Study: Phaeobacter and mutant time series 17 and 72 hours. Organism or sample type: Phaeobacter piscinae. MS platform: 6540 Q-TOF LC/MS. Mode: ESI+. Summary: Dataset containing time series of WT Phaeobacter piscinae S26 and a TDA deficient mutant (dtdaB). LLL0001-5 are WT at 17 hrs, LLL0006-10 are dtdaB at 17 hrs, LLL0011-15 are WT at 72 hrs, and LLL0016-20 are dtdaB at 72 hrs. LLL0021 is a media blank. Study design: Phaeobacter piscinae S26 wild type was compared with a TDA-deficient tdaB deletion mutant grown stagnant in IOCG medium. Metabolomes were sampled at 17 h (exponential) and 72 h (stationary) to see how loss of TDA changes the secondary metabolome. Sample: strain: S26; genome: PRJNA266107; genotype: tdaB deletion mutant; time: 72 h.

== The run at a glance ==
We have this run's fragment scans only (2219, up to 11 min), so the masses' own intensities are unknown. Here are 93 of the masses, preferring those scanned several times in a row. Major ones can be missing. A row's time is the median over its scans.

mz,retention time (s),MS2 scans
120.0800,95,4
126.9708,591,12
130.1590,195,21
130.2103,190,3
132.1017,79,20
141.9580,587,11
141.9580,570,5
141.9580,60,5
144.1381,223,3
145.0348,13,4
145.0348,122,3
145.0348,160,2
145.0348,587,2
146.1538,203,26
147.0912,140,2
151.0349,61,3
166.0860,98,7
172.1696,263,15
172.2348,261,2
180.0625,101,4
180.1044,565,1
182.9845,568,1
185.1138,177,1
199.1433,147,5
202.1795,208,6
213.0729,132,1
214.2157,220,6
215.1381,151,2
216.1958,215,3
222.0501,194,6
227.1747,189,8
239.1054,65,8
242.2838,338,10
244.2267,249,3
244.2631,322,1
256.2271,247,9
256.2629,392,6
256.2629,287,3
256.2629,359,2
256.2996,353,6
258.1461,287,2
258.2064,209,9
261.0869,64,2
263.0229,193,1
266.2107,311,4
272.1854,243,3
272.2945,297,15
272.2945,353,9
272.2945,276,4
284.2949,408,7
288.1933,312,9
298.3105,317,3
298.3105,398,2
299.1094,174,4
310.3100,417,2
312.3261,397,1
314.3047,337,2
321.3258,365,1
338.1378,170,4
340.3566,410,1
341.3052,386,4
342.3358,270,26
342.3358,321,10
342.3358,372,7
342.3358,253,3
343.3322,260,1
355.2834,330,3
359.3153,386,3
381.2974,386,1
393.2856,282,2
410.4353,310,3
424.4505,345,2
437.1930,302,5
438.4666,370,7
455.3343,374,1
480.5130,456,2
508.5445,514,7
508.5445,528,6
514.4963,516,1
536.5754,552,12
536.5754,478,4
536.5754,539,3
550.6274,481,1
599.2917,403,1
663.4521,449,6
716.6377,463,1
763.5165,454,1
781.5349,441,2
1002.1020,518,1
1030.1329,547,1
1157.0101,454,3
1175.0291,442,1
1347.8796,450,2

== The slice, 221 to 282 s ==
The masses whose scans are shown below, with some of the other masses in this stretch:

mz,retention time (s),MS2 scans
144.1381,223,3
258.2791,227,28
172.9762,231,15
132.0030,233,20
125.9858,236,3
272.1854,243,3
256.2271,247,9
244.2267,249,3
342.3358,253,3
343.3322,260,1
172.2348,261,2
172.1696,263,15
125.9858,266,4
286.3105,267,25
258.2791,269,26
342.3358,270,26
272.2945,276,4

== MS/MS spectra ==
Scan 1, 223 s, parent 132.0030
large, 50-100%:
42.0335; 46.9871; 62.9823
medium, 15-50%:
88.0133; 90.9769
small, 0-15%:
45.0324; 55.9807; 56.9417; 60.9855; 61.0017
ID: Reads as inorganic or metal-containing ion.

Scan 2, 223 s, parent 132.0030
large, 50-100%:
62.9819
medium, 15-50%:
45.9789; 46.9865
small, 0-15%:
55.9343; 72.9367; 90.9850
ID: Reads as inorganic or metal-containing ion.

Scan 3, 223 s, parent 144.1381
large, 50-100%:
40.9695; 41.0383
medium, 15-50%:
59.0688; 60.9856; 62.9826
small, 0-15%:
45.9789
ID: The ion is C8H18NO+. Some main peaks are unassigned, so the spectrum may be mixed.

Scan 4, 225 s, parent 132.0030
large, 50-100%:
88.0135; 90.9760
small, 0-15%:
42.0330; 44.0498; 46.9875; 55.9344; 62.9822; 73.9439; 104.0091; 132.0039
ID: Reads as inorganic or metal-containing ion. A better scan would help confirm this.

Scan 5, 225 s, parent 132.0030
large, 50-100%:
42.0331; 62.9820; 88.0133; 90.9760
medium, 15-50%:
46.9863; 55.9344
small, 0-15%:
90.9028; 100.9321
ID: Reads as inorganic or metal-containing ion.

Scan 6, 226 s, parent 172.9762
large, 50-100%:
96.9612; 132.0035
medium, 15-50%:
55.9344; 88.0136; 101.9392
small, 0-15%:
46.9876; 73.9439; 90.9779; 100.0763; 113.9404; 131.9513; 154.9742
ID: Reads as inorganic or metal-containing ion.

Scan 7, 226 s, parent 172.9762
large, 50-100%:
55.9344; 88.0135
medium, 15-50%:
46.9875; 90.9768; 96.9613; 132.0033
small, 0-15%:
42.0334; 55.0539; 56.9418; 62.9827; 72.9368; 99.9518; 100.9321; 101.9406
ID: Reads as inorganic or metal-containing ion.

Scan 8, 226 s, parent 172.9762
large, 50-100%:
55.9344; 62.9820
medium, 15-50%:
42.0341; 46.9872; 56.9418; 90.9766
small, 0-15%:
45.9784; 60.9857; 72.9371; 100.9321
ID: Reads as inorganic or metal-containing ion.

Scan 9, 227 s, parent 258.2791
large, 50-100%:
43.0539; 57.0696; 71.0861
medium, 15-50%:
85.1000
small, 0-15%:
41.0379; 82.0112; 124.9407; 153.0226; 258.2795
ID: Tentative composition C16H36NO+.
Assigned peaks:
  41.0379 = C3H5+
  43.0539 = C3H7+
  57.0696 = C4H9+
  71.0861 = C5H11+
  85.1000 = C6H13+
  258.2795 = C16H36NO+ (precursor)

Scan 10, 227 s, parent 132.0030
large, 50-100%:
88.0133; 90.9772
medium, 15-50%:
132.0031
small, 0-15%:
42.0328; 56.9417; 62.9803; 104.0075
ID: Reads as inorganic or metal-containing ion. A better scan would help confirm this.

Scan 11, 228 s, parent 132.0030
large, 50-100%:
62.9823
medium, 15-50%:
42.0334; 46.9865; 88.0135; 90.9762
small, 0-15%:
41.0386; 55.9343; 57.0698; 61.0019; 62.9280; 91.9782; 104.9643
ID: Reads as inorganic or metal-containing ion.

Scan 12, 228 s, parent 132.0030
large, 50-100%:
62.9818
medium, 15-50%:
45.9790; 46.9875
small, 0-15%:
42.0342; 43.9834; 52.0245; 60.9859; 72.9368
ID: Reads as inorganic or metal-containing ion.

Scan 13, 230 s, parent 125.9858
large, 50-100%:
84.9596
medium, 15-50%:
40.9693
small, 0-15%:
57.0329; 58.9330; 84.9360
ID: Reads as inorganic or metal-containing ion.

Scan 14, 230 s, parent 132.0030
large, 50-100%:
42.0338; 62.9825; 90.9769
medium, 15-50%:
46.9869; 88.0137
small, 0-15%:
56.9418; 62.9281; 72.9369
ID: Reads as inorganic or metal-containing ion.

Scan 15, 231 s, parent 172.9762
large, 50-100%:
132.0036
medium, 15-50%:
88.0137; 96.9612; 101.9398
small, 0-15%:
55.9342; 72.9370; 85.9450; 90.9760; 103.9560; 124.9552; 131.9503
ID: Reads as inorganic or metal-containing ion.

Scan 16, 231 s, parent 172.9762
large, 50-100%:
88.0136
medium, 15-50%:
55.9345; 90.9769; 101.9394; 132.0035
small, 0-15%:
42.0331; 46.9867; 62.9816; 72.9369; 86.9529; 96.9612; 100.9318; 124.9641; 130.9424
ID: Reads as inorganic or metal-containing ion.

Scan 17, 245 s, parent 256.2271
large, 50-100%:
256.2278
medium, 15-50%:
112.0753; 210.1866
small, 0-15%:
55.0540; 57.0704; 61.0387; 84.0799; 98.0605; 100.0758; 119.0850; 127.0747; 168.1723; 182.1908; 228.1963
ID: C15H30NO2+; most likely C15H29NO2 as [M+H]+. No structure assigned.
Ranked candidates for C15H29NO2 [M+H]+:
  7% CCCCCCCCNC(=CC(=O)OCC)CC (in silico)
  3% CCCCCCCCNC(C)=C(C)C(=O)OCC (in silico)
  90% other
Assigned peaks:
  55.0540 = C4H7+
  98.0605 = C5H8NO+
  100.0758 = C5H10NO+
  112.0753 = C6H10NO+
  127.0747 = C7H11O2+
  182.1908 = C12H24N+ (loss of C3H6O2)
  228.1963 = C13H26NO2+ (loss of C2H4)
  256.2278 = C15H30NO2+ (precursor)

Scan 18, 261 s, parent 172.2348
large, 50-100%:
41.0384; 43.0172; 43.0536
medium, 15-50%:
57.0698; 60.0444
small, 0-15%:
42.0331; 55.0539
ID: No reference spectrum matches. No formula scored well.

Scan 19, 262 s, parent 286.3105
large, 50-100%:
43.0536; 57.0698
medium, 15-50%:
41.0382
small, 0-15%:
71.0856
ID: The ion is C18H40NO+.
Assigned peaks:
  41.0382 = C3H5+
  43.0536 = C3H7+
  57.0698 = C4H9+
  71.0856 = C5H11+

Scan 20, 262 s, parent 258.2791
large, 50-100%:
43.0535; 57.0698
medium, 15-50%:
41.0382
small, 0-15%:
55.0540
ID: The ion is C16H36NO+.
Assigned peaks:
  41.0382 = C3H5+
  43.0535 = C3H7+
  55.0540 = C4H7+
  57.0698 = C4H9+

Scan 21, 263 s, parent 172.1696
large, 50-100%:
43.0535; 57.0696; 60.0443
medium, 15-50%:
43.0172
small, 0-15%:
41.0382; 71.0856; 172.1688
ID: C10H22NO+; most likely C10H21NO as [M+H]+. No structure assigned.
Ranked candidates for C10H21NO [M+H]+:
  17% N-octylacetamide, CCCCCCCCNC(C)=O
  4% N-(6-methylheptyl)acetamide, CC(=O)NCCCCCC(C)C
  79% other
Assigned peaks:
  41.0382 = C3H5+
  43.0172 = C2H3O+
  43.0535 = C3H7+
  57.0696 = C4H9+
  60.0443 = C2H6NO+
  71.0856 = C5H11+
  172.1688 = C10H22NO+ (precursor)

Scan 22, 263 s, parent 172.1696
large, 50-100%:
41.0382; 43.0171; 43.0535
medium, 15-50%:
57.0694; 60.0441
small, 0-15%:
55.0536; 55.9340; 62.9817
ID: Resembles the [M+H]+ spectrum of N-Octyl-2-pyrrolidone (CCCCCCCCN1CCCC1=O, m/z 198.1852); the precursor differs by -C2H2. That gives C10H21NO ([M+H]+). Likely change: C2H2 fewer. Treat the relationship as a lead only.
Assigned peaks:
  41.0382 = C3H5+
  43.0171 = C2H3O+
  43.0535 = C3H7+
  55.0536 = C4H7+
  57.0694 = C4H9+
  60.0441 = C2H6NO+

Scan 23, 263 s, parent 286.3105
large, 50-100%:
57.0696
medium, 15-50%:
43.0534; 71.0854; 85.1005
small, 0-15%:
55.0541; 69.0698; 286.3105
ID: The ion is C18H40NO+.
Assigned peaks:
  43.0534 = C3H7+
  57.0696 = C4H9+
  69.0698 = C5H9+
  71.0854 = C5H11+
  85.1005 = C6H13+
  286.3105 = C18H40NO+ (precursor)

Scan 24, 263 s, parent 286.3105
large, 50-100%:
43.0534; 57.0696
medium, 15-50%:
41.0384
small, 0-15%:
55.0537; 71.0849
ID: The ion is C18H40NO+.
Assigned peaks:
  41.0384 = C3H5+
  43.0534 = C3H7+
  57.0696 = C4H9+
  71.0849 = C5H11+

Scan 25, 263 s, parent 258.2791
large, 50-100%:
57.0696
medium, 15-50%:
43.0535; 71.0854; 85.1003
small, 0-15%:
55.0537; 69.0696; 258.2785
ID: The ion is C16H36NO+.
Assigned peaks:
  43.0535 = C3H7+
  57.0696 = C4H9+
  71.0854 = C5H11+
  85.1003 = C6H13+
  258.2785 = C16H36NO+ (precursor)

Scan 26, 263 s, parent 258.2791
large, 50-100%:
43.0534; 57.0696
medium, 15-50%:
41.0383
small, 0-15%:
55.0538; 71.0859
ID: The ion is C16H36NO+.
Assigned peaks:
  41.0383 = C3H5+
  43.0534 = C3H7+
  55.0538 = C4H7+
  57.0696 = C4H9+
  71.0859 = C5H11+

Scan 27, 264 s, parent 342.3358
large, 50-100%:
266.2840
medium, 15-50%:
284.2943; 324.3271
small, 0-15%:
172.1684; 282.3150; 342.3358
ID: C21H44NO2+; most likely C21H43NO2 as [M+H]+. No structure assigned.
Assigned peaks:
  266.2840 = C18H36N+ (loss of C3H8O2)
  284.2943 = C18H38NO+ (loss of C3H6O)
  324.3271 = C21H42NO+ (loss of H2O)
  342.3358 = C21H44NO2+ (precursor)

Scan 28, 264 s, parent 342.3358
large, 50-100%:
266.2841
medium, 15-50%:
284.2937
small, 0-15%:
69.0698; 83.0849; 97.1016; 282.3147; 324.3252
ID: C21H44NO2+; most likely C21H43NO2 as [M+H]+. No structure assigned.
Assigned peaks:
  69.0698 = C5H9+
  83.0849 = C6H11+
  266.2841 = C18H36N+ (loss of C3H8O2)
  282.3147 = C19H40N+ (loss of C2H4O2)
  284.2937 = C18H38NO+ (loss of C3H6O)
  324.3252 = C21H42NO+ (loss of H2O)

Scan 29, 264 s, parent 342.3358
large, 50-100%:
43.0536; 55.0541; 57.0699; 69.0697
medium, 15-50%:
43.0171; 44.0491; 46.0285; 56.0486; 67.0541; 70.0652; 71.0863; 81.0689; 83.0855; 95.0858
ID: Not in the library, but it fragments like SPB 18:1;O2 offset by +42.0470 = +C3H6. That gives C21H43NO2 ([M+H]+). The scaffold is a hypothesis.
Assigned peaks:
  43.0171 = C2H3O+
  43.0536 = C3H7+
  44.0491 = C2H6N+
  46.0285 = CH4NO+
  55.0541 = C4H7+
  56.0486 = C3H6N+
  57.0699 = C4H9+
  67.0541 = C5H7+
  69.0697 = C5H9+
  70.0652 = C4H8N+
  71.0863 = C5H11+
  81.0689 = C6H9+
  83.0855 = C6H11+
  95.0858 = C7H11+

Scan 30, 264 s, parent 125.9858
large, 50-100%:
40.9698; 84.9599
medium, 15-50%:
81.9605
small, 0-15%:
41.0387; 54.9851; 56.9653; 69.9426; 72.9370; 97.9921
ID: Reads as inorganic or metal-containing ion.

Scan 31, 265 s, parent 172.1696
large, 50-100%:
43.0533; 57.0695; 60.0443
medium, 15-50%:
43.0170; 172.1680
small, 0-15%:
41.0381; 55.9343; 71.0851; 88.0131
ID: C10H22NO+; most likely C10H21NO as [M+H]+. No structure assigned.
Ranked candidates for C10H21NO [M+H]+:
  17% N-octylacetamide, CCCCCCCCNC(C)=O
  4% N-(6-methylheptyl)acetamide, CC(=O)NCCCCCC(C)C
  79% other
Assigned peaks:
  41.0381 = C3H5+
  43.0170 = C2H3O+
  43.0533 = C3H7+
  57.0695 = C4H9+
  60.0443 = C2H6NO+
  71.0851 = C5H11+
  172.1680 = C10H22NO+ (precursor)

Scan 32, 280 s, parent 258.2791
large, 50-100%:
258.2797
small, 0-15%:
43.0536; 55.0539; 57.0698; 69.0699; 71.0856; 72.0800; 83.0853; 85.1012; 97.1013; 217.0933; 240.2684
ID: C16H36NO+; most likely C16H35NO as [M+H]+. No structure assigned.
Assigned peaks:
  43.0536 = C3H7+
  55.0539 = C4H7+
  57.0698 = C4H9+
  69.0699 = C5H9+
  71.0856 = C5H11+
  83.0853 = C6H11+
  85.1012 = C6H13+
  97.1013 = C7H13+
  240.2684 = C16H34N+ (loss of H2O)
  258.2797 = C16H36NO+ (precursor)

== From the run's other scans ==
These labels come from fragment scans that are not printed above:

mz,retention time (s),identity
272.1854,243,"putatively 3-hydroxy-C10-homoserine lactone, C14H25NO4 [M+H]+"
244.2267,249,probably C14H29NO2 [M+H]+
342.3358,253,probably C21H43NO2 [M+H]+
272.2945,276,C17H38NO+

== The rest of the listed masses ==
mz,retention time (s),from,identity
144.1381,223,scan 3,probably C8H18NO+ (the spectrum may be mixed)
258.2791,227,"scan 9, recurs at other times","tentatively C16H36NO+ (perhaps background, or a peak's tail)"
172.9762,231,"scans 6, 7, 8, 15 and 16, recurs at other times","probably an inorganic or metal-containing ion (perhaps background, or a peak's tail)"
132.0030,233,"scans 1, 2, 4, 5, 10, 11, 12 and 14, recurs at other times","probably an inorganic or metal-containing ion (perhaps background, or a peak's tail)"
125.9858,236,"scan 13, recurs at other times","probably an inorganic or metal-containing ion (perhaps background, or a peak's tail)"
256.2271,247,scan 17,probably C15H29NO2 [M+H]+
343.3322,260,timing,probably [2M+H]+ of the molecule that gives 172.1696 (C10H21NO)
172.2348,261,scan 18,no label
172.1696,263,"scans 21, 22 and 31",probably C10H21NO [M+H]+
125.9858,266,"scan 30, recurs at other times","probably an inorganic or metal-containing ion (perhaps background, or a peak's tail)"
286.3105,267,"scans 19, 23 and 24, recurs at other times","C18H40NO+ (perhaps background, or a peak's tail)"
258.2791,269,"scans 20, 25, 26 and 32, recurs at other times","probably C16H35NO [M+H]+ (perhaps background, or a peak's tail)"
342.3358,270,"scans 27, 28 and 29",probably C21H43NO2 [M+H]+

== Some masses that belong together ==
- At 263 s, 2 masses probably come from one molecule, C10H21NO: 172.1696 [M+H]+ and 343.3322 [2M+H]+.